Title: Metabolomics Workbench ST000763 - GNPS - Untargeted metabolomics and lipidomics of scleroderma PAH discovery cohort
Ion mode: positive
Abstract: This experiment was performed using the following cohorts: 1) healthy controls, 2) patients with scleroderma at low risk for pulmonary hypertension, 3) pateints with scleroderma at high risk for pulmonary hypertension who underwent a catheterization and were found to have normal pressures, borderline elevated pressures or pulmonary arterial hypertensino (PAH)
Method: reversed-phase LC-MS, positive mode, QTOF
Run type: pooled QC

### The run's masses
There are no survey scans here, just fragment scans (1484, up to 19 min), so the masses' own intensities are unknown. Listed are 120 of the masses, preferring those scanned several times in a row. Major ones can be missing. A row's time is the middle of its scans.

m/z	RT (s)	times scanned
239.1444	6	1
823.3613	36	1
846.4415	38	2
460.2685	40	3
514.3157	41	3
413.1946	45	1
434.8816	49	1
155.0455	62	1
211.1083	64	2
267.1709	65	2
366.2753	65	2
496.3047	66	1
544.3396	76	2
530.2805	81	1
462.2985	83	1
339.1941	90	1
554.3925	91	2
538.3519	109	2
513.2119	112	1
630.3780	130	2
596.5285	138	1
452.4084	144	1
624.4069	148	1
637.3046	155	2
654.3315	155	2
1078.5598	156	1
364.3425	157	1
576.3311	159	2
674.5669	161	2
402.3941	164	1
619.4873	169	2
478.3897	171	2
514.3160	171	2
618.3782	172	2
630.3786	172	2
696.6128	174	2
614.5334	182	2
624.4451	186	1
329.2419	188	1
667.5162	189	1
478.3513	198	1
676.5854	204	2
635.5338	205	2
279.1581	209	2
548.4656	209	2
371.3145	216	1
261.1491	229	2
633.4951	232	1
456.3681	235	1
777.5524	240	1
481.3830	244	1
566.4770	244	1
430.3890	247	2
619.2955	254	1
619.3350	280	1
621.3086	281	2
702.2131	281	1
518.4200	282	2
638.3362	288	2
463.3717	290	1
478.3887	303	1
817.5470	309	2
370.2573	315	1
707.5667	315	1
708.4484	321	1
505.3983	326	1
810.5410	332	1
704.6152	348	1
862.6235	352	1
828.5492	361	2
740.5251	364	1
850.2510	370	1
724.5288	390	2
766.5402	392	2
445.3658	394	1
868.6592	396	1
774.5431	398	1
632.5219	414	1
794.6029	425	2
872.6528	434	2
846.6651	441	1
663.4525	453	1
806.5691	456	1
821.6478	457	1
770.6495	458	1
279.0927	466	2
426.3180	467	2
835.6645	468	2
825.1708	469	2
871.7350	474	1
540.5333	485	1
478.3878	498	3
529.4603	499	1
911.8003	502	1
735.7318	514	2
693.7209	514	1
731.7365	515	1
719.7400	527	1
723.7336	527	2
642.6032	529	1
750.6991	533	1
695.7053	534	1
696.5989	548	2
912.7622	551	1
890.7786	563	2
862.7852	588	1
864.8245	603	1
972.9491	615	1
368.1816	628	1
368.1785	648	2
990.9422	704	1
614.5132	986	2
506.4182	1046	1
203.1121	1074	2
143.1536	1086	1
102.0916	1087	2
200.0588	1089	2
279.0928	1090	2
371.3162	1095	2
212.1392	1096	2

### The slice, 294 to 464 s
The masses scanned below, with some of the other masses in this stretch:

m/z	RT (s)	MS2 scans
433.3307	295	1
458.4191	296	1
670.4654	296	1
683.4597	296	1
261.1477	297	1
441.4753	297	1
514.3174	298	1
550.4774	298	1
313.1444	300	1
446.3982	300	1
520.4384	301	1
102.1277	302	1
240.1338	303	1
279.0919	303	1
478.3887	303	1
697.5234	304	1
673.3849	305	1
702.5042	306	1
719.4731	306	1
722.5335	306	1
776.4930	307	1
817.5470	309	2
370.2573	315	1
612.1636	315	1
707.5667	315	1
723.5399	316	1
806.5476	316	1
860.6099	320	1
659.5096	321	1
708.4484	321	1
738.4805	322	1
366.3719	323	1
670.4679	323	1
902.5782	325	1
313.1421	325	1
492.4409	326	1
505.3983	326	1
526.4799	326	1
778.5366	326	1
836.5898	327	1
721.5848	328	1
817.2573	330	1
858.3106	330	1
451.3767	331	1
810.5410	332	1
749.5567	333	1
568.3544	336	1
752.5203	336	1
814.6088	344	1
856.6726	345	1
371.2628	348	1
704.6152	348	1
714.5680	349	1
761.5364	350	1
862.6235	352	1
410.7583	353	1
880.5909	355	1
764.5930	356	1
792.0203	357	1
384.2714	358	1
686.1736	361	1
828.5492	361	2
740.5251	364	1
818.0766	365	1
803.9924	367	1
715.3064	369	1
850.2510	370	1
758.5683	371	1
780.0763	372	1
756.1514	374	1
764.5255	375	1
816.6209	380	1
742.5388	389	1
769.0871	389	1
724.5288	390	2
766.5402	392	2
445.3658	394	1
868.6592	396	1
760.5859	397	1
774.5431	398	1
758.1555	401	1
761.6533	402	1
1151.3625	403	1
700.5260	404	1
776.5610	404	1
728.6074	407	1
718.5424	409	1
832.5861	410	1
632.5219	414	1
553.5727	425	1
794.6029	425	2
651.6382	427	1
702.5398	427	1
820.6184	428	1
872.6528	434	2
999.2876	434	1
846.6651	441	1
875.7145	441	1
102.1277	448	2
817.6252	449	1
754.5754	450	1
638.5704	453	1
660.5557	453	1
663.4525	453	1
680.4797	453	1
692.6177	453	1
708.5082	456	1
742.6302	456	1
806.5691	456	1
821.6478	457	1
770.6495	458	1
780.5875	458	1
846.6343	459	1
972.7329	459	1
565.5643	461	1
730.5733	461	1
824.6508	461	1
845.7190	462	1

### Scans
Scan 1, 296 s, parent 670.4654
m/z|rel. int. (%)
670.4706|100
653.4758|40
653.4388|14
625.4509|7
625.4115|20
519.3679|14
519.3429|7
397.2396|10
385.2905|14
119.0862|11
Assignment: Mass differences fit NH3 to 653.4388, C2H7N to 625.4115. Fragments with one fitting formula: 119.0862 C9H11+. No formula scored well. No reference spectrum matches.

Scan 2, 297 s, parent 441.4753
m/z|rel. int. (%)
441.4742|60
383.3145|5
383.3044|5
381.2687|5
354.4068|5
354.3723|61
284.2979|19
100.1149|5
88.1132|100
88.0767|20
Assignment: Fragments with one fitting formula: 88.1132 C5H14N+, 88.0767 C4H10NO+. Formula candidates: C28H61N2O+ 0.28. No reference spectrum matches.

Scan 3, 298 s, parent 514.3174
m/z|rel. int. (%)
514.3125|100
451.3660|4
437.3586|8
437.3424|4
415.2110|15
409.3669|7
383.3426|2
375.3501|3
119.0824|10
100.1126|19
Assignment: Ion formula probably C30H44NO6+. This scan alone may not settle the call.

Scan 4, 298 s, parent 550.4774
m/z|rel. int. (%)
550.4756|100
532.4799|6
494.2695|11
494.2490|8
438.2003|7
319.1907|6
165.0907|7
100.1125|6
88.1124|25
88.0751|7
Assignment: Fragments with one fitting formula: 100.1125 C6H14N+, 88.1124 C5H14N+, 88.0751 C4H10NO+. No formula scored well. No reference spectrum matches.

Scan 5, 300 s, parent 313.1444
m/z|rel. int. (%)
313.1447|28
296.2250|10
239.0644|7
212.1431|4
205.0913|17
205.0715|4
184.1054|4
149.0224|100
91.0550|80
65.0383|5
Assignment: [M+H]+ of C19H20O4; probably Benzyl butyl phthalate, CCCCOC(=O)c1ccccc1C(=O)OCc1ccccc1 or a near isomer. Likely class: Benzene and substituted derivatives.
Annotated peaks:
  65.0383 C5H5+
  91.0550 C7H7+
  149.0224 C8H5O3+
  313.1447 C19H21O4+ precursor
Possible structures for C19H20O4 [M+H]+ (probability):
  0.45 Benzyl butyl phthalate, CCCCOC(=O)c1ccccc1C(=O)OCc1ccccc1
  0.55 something else

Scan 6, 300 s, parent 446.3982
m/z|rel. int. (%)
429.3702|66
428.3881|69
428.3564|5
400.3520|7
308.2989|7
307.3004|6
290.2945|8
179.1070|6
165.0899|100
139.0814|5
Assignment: Ion formula probably C29H52NO2+. Another ion of the same compound would help confirm this.
Annotated peaks:
  165.0899 C10H13O2+
  179.1070 C11H15O2+
  307.3004 C21H39O+
  428.3881 C29H50NO+ (loss of H2O)
  429.3702 C29H49O2+ (loss of NH3)

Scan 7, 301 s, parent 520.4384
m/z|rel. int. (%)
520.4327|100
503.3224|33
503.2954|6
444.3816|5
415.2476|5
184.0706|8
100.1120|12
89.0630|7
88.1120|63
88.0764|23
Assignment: Fragments with one fitting formula: 100.1120 C6H14N+, 88.1120 C5H14N+, 88.0764 C4H10NO+. No formula scored well. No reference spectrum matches.

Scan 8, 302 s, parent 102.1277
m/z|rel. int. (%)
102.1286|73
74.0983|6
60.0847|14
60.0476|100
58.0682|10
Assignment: Ion formula probably C6H16N+.

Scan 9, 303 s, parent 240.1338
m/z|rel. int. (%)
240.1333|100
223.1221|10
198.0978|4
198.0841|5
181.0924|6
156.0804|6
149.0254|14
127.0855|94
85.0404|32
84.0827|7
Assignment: Fragments with one fitting formula: 85.0404 C3H5N2O+. Formula candidates: C11H18N3O3+ 0.14. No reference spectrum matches.

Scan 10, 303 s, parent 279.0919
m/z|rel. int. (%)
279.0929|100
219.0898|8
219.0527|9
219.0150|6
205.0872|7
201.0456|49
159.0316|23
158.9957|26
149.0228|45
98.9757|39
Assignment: Triphenylphosphine oxide, O=P(c1ccccc1)(c1ccccc1)c1ccccc1 or a close isomer (C18H15OP, [M+H]+).

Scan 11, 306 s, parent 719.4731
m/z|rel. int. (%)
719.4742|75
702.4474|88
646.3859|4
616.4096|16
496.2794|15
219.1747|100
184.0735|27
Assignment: Mass differences fit NH3 to 702.4474. Formula candidates: C42H63N4O6+ 0.37. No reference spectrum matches.

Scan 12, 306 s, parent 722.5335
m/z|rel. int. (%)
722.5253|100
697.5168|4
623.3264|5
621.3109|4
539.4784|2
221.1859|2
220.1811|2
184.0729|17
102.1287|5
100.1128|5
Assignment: Fragments with one fitting formula: 102.1287 C6H16N+, 100.1128 C6H14N+. No formula scored well. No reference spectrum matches.

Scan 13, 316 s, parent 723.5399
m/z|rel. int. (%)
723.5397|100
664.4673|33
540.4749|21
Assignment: A weak lead: SM 34:2;O2, C39H77N2O6P, [M+Na]+.
Annotated peaks:
  664.4673 C36H68NNaO6P+ (loss of C3H9N)
  723.5397 C39H77N2NaO6P+ precursor

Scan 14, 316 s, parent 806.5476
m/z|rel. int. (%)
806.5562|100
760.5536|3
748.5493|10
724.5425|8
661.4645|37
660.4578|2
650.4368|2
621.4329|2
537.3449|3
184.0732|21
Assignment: Ion formula probably C42H81NO11P+.
Annotated peaks:
  184.0732 C5H15NO4P+
  650.4368 C33H65NO9P+
  660.4578 C35H67NO8P+
  748.5493 C40H79NO9P+ (loss of C2H2O2)
  806.5562 C42H81NO11P+ precursor

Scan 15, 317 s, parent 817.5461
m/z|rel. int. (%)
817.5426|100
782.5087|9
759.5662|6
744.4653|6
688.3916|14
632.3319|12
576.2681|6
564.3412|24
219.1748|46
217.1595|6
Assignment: C48H73N4O7+; most likely C48H69N3O7 as [M+NH4]+. No structure assigned. Likely class: Benzene and substituted derivatives.
Annotated peaks:
  217.1595 C15H21O+
  219.1748 C15H23O+
  564.3412 C33H46N3O5+
  576.2681 C32H38N3O7+
  632.3319 C36H46N3O7+
  688.3916 C40H54N3O7+
  744.4653 C45H64N2O7+•
  782.5087 C48H68N3O6+ (loss of H2O + NH3)
  817.5426 C48H73N4O7+ precursor
Possible structures for C48H69N3O7 [M+NH4]+ (probability):
  0.12 CC(C)(C)c1cc(Cn2c(=O)n(Cc3cc(C(C)(C)C)c(O)c(C(C)(C)C)c3)c(=O)n(C(O)c3cc(C(C)(C)C)c(O)c(C(C)(C)C)c3)c2=O)cc(C(C)(C)C)c1O (in silico)
  0.04 CC(C)(C)c1cc(Cn2c(=O)n(Cc3cc(C(C)(C)C)c(O)c(C(C)(C)C)c3)c(=O)n(Cc3cc(C(C)(C)C)c(O)c(C(C)(C)CO)c3)c2=O)cc(C(C)(C)C)c1O (in silico)
  0.84 something else

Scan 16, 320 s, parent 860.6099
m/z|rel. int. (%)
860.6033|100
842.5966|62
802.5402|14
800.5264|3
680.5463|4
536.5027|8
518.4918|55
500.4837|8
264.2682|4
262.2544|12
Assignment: A weak lead: Hex2Cer 34:2;O2, C46H85NO13, [M+H]+.
Annotated peaks:
  262.2544 C18H32N+
  264.2682 C18H34N+
  500.4837 C34H62NO+
  518.4918 C34H64NO2+
  536.5027 C34H66NO3+
  680.5463 C40H74NO7+
  802.5402 C43H78O13+•
  842.5966 C46H84NO12+ (loss of H2O)
  860.6033 C46H86NO13+ precursor

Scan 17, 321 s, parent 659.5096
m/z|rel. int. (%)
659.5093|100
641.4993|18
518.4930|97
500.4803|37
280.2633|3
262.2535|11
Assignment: A weak lead: PE-Cer 34:2;O2, C36H71N2O6P, [M+H]+.
Annotated peaks:
  262.2535 C18H32N+
  500.4803 C34H62NO+
  518.4930 C34H64NO2+
  641.4993 C36H70N2O5P+ (loss of H2O)
  659.5093 C36H72N2O6P+ precursor

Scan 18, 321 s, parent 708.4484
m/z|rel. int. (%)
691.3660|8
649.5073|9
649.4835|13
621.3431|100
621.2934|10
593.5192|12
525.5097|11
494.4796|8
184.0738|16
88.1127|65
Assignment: Fragments with one fitting formula: 88.1127 C5H14N+. No formula scored well. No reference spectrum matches.

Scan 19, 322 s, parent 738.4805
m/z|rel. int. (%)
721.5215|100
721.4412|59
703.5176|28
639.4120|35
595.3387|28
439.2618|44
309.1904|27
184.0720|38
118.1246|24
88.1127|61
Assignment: Fragments with one fitting formula: 88.1127 C5H14N+. No formula scored well. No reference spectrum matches.

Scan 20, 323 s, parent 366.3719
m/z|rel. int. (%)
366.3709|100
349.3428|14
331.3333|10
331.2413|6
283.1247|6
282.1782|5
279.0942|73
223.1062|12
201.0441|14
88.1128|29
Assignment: Mass differences fit H2O + NH3 to 331.3333. Fragments with one fitting formula: 88.1128 C5H14N+. No formula scored well. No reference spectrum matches.

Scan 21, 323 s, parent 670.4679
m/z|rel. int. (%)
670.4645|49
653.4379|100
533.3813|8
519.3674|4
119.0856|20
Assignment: C40H64NO7+; most likely C40H60O7 as [M+NH4]+. No structure assigned.
Annotated peaks:
  119.0856 C9H11+
  533.3813 C32H53O6+
  653.4379 C40H61O7+ (loss of NH3)
  670.4645 C40H64NO7+ precursor

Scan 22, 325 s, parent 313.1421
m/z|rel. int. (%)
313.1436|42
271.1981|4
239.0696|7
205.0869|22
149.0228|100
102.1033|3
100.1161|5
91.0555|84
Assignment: [M+H]+ of C19H20O4; probably Benzyl butyl phthalate, CCCCOC(=O)c1ccccc1C(=O)OCc1ccccc1 or a near isomer. Likely class: Benzene and substituted derivatives.
Annotated peaks:
  149.0228 C8H5O3+
  205.0869 C12H13O3+
  239.0696 C15H11O3+ (loss of C4H10O)
  313.1436 C19H21O4+ precursor
Possible structures for C19H20O4 [M+H]+ (probability):
  0.45 Benzyl butyl phthalate, CCCCOC(=O)c1ccccc1C(=O)OCc1ccccc1
  0.55 something else

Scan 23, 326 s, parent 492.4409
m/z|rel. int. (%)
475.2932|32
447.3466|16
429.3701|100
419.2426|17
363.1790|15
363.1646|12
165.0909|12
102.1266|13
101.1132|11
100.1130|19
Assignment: Ion formula probably C31H58NO3+. This scan alone may not settle the call.
Annotated peaks:
  165.0909 C10H13O2+
  429.3701 C29H49O2+

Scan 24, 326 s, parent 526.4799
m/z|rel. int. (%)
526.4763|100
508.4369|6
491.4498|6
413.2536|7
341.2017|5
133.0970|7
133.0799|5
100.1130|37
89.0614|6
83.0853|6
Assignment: Fragments with one fitting formula: 100.1130 C6H14N+, 83.0853 C6H11+. No formula scored well. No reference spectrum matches.

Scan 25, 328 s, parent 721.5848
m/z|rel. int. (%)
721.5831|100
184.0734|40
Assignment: Ion formula probably C39H82N2O7P+.
Annotated peaks:
  184.0734 C5H15NO4P+
  721.5831 C39H82N2O7P+ precursor

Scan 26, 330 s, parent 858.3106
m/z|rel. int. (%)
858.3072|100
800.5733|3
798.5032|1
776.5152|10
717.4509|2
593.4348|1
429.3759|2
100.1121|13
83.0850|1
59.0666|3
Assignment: Fragments with one fitting formula: 100.1121 C6H14N+, 83.0850 C6H11+. No formula scored well. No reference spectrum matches.

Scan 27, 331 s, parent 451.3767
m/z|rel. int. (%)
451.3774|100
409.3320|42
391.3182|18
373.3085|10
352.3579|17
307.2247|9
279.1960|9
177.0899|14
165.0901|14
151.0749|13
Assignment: Mass differences fit C3H6 to 409.3320. No formula scored well. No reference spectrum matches.

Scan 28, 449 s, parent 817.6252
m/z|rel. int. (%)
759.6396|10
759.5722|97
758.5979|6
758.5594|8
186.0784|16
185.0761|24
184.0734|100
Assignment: C48H86N2O6P+; most likely C48H85N2O6P as [M+H]+. No structure assigned.
Annotated peaks:
  184.0734 C5H15NO4P+
  759.5722 C46H80O6P+ (loss of C2H6N2)

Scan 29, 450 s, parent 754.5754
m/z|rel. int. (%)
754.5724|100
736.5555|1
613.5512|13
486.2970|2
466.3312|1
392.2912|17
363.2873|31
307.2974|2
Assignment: A weak lead: PE O-38:4, C43H80NO7P, [M+H]+.
Annotated peaks:
  307.2974 C21H39O+
  363.2873 C23H39O3+
  392.2912 C20H43NO4P+
  486.2970 C25H45NO6P+
  613.5512 C41H73O3+
  754.5724 C43H81NO7P+ precursor

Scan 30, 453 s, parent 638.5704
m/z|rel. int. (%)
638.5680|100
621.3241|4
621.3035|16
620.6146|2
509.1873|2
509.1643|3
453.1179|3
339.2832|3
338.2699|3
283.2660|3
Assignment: Ion formula probably C39H76NO5+.

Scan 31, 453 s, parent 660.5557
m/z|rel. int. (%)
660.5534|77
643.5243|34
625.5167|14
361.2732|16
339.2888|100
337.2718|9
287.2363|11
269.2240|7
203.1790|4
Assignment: Ion formula probably C39H75NNaO5+. Another ion of the same compound would help confirm this.
Annotated peaks:
  203.1790 C15H23+
  643.5243 C39H72NaO5+ (loss of NH3)
  660.5534 C39H75NNaO5+ precursor

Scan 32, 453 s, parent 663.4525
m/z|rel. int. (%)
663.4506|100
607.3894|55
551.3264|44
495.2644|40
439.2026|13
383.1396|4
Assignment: Putatively Tris(2,4-di-tert-butylphenyl)phosphate (C42H63O4P, [M+H]+): c1(C(C)(C)C)cc(C(C)(C)C)ccc1OP(=O)(Oc1ccc(C(C)(C)C)cc1C(C)(C)C)Oc1ccc(C(C)(C)C)cc1C(C)(C)C. Belongs to Organic acids and derivatives / Organic phosphoric acids and derivatives.
Annotated peaks:
  383.1396 C22H24O4P+
  439.2026 C26H32O4P+
  495.2644 C30H40O4P+
  551.3264 C34H48O4P+
  607.3894 C38H56O4P+ (loss of C4H8)
  663.4506 C42H64O4P+ precursor

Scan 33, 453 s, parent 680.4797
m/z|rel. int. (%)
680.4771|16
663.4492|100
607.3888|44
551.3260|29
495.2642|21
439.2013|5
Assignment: Elutes with scan 32, and the two masses fit one molecule, C42H63O4P, as [M+H]+ there and [M+NH4]+ here. Likely Tris(2,4-di-tert-butylphenyl)phosphate, CC(C)(C)c1ccc(OP(=O)(Oc2ccc(C(C)(C)C)cc2C(C)(C)C)Oc2ccc(C(C)(C)C)cc2C(C)(C)C)c(C(C)(C)C)c1 (C42H63O4P, [M+NH4]+). Likely class: Organic phosphoric acids and derivatives.
Annotated peaks:
  439.2013 C26H32O4P+
  495.2642 C30H40O4P+
  551.3260 C34H48O4P+
  607.3888 C38H56O4P+ (loss of C4H11N)
  663.4492 C42H64O4P+ (loss of NH3)
  680.4771 C42H67NO4P+ precursor
Possible structures for C42H63O4P [M+NH4]+ (probability):
  0.73 Tris(2,4-di-tert-butylphenyl)phosphate, CC(C)(C)c1ccc(OP(=O)(Oc2ccc(C(C)(C)C)cc2C(C)(C)C)Oc2ccc(C(C)(C)C)cc2C(C)(C)C)c(C(C)(C)C)c1
  0.04 tris(3,5-ditert-butylphenyl) phosphate, CC(C)(C)c1cc(OP(=O)(Oc2cc(C(C)(C)C)cc(C(C)(C)C)c2)Oc2cc(C(C)(C)C)cc(C(C)(C)C)c2)cc(C(C)(C)C)c1
  0.23 something else

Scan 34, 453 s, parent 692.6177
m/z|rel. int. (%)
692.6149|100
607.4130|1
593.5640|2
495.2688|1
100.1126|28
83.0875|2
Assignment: C43H82NO5+; most likely C43H81NO5 as [M+H]+. No structure assigned. Likely class: Glycerolipids.
Annotated peaks:
  100.1126 C6H14N+
  593.5640 C42H73O+
  692.6149 C43H82NO5+ precursor

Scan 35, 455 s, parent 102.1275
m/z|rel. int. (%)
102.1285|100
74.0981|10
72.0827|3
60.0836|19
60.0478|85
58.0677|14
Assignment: Ion formula probably C6H16N+. Much of the strong signal is not assigned to this ion.

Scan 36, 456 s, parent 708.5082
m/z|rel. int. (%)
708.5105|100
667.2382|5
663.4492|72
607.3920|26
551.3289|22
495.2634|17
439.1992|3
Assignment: Mass differences fit C2H7N to 663.4492. Formula candidates: C42H72NNaO4P+ 0.09. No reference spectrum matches.

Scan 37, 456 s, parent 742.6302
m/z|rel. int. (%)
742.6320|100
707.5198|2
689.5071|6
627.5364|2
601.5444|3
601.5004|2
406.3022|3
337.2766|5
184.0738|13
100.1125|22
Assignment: Fragments with one fitting formula: 100.1125 C6H14N+. No formula scored well. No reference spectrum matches.

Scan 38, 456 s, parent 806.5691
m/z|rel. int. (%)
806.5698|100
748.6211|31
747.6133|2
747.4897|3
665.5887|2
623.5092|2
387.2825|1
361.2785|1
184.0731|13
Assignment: Ion formula probably C46H81NO8P+. This scan alone may not settle the call.

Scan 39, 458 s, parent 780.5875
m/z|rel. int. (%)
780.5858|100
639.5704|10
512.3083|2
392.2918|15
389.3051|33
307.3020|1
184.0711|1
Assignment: A weak lead: PE O-40:5, C45H82NO7P, [M+H]+.
Annotated peaks:
  389.3051 C25H41O3+
  639.5704 C43H75O3+
  780.5858 C45H83NO7P+ precursor

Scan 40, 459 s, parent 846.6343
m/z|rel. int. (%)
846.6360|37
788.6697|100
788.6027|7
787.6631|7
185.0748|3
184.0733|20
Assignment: Ion formula probably C48H90NNaO7P+. This scan alone may not settle the call. Much of the strong signal is not assigned to this ion.

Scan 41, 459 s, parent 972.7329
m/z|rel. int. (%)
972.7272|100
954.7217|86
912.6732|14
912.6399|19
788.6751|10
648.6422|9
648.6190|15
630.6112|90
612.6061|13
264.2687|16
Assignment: The ion is C54H102NO13+. Likely class: Sphingolipids.
Annotated peaks:
  264.2687 C18H34N+
  612.6061 C42H78NO+
  788.6751 C49H90NO6+
  912.6732 C51H94NO12+ (loss of C3H8O)
  954.7217 C54H100NO12+ (loss of H2O)
  972.7272 C54H102NO13+ precursor

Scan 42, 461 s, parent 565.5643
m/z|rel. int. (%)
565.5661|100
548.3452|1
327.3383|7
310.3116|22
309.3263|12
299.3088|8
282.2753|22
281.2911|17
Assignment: Ion formula probably C36H73N2O2+. The call may need more than this one scan.

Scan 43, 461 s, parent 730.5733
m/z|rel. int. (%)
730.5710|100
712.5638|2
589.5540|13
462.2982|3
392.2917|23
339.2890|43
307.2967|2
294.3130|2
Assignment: A weak lead: PE O-36:2, C41H80NO7P, [M+H]+.
Annotated peaks:
  339.2890 C21H39O3+
  392.2917 C20H43NO4P+
  462.2982 C23H45NO6P+
  589.5540 C39H73O3+
  730.5710 C41H81NO7P+ precursor

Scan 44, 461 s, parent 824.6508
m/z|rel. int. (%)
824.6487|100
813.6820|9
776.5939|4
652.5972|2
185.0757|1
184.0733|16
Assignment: Lipid: PC O-40:4 (C48H90NO7P, [M+H]+). Only the total of carbons and double bonds is known.
Annotated peaks:
  184.0733 C5H15NO4P+
  776.5939 C46H83NO6P+
  824.6487 C48H91NO7P+ precursor

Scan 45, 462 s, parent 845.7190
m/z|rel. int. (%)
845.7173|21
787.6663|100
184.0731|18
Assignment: Ion formula probably C48H97N2O9+. Another ion of the same compound would help confirm this.
Annotated peaks:
  787.6663 C46H91O9+ (loss of C2H6N2)
  845.7173 C48H97N2O9+ precursor

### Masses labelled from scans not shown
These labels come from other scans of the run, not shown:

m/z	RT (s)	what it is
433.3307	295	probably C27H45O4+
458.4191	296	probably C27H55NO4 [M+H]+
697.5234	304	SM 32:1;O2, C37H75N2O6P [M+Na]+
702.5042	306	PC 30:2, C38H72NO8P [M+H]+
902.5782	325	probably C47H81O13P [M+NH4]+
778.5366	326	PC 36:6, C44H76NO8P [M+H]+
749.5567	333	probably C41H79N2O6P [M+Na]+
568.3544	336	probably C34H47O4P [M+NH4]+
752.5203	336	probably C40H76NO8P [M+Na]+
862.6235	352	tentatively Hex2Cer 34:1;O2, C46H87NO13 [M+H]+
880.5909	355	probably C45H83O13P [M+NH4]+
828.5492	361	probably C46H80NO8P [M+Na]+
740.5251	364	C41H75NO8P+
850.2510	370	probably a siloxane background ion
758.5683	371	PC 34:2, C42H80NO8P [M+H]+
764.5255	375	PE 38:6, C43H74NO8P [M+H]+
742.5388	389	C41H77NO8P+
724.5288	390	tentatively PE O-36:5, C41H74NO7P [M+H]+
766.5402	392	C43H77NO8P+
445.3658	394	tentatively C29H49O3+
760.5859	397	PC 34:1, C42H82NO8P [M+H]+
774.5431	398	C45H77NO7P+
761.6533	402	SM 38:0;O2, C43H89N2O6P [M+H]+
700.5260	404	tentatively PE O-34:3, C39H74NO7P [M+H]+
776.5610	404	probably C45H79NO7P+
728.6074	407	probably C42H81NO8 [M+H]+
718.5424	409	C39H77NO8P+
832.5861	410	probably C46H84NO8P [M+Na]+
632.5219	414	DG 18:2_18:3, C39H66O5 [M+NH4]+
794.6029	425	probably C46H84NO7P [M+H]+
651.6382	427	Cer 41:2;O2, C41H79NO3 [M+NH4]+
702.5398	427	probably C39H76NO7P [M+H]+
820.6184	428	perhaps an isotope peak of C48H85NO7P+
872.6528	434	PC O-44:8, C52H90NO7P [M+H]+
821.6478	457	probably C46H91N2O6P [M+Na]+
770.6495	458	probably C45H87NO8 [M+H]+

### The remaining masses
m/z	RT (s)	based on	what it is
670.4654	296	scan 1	not assigned
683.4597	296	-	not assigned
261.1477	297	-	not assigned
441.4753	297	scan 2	not assigned
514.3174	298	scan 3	tentatively C30H44NO6+
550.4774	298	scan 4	not assigned
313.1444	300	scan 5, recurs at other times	likely Benzyl butyl phthalate or an isomer, C19H20O4 [M+H]+, usually a lab contaminant (perhaps background, or a peak's tail)
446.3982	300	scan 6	tentatively C29H52NO2+
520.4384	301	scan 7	not assigned
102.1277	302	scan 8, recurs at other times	tentatively C6H16N+ (perhaps background, or a peak's tail)
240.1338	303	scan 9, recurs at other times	not assigned (perhaps background, or a peak's tail)
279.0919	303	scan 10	likely Triphenylphosphine oxide or an isomer, C18H15OP [M+H]+, usually a lab contaminant
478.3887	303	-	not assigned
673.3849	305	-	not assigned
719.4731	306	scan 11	not assigned
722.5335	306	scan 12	not assigned
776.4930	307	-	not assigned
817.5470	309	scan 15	probably C48H69N3O7 [M+NH4]+
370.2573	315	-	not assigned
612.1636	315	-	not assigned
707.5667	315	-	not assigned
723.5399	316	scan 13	tentatively SM 34:2;O2, C39H77N2O6P [M+Na]+
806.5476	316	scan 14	tentatively C42H81NO11P+
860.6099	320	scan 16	tentatively Hex2Cer 34:2;O2, C46H85NO13 [M+H]+
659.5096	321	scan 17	tentatively PE-Cer 34:2;O2, C36H71N2O6P [M+H]+
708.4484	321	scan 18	not assigned
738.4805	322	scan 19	not assigned
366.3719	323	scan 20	not assigned
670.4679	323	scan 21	probably C40H60O7 [M+NH4]+
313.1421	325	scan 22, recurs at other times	likely Benzyl butyl phthalate or an isomer, C19H20O4 [M+H]+, usually a lab contaminant (perhaps background, or a peak's tail)
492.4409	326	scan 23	tentatively C31H58NO3+
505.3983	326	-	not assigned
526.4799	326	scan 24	not assigned
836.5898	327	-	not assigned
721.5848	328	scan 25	tentatively C39H82N2O7P+
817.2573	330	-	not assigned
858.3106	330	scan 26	not assigned
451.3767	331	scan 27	not assigned
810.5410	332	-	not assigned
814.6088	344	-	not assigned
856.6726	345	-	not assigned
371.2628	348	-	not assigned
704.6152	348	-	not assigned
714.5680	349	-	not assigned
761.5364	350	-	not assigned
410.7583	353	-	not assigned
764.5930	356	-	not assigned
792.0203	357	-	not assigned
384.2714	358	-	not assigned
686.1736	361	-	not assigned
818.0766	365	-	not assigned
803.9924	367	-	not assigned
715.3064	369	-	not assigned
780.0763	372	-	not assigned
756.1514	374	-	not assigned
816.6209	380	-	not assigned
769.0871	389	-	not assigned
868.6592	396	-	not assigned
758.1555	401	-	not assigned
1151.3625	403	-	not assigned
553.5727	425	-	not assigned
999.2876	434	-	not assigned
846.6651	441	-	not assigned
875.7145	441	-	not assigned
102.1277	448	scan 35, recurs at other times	tentatively C6H16N+ (the spectrum may be mixed) (perhaps background, or a peak's tail)
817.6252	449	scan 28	probably C48H85N2O6P [M+H]+
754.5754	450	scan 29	tentatively PE O-38:4, C43H80NO7P [M+H]+
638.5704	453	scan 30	tentatively C39H76NO5+
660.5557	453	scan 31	tentatively C39H75NNaO5+
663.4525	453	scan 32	putatively Tris(2,4-di-tert-butylphenyl)phosphate, C42H63O4P [M+H]+, usually a lab contaminant
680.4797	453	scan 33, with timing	probably [M+NH4]+ of the molecule that gives 663.4525 (putatively Tris(2,4-di-tert-butylphenyl)phosphate), usually a lab contaminant
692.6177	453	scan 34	probably C43H81NO5 [M+H]+
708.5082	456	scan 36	not assigned
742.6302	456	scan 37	not assigned
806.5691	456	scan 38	tentatively C46H81NO8P+
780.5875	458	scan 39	tentatively PE O-40:5, C45H82NO7P [M+H]+
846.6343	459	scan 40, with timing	probably [M+Na]+ of the molecule that gives 824.6508 (PC O-40:4)
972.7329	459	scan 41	C54H102NO13+
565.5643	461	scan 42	tentatively C36H73N2O2+
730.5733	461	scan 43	tentatively PE O-36:2, C41H80NO7P [M+H]+
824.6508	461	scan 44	PC O-40:4, C48H90NO7P [M+H]+
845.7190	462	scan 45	tentatively C48H97N2O9+

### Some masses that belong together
- At 453 s, 2 masses probably come from one molecule, putatively Tris(2,4-di-tert-butylphenyl)phosphate (C42H63O4P), usually a lab contaminant: 663.4525 [M+H]+ and 680.4797 [M+NH4]+.
- At 461 s, 2 masses probably come from one molecule, PC O-40:4 (C48H90NO7P): 824.6508 [M+H]+ and 846.6343 [M+Na]+.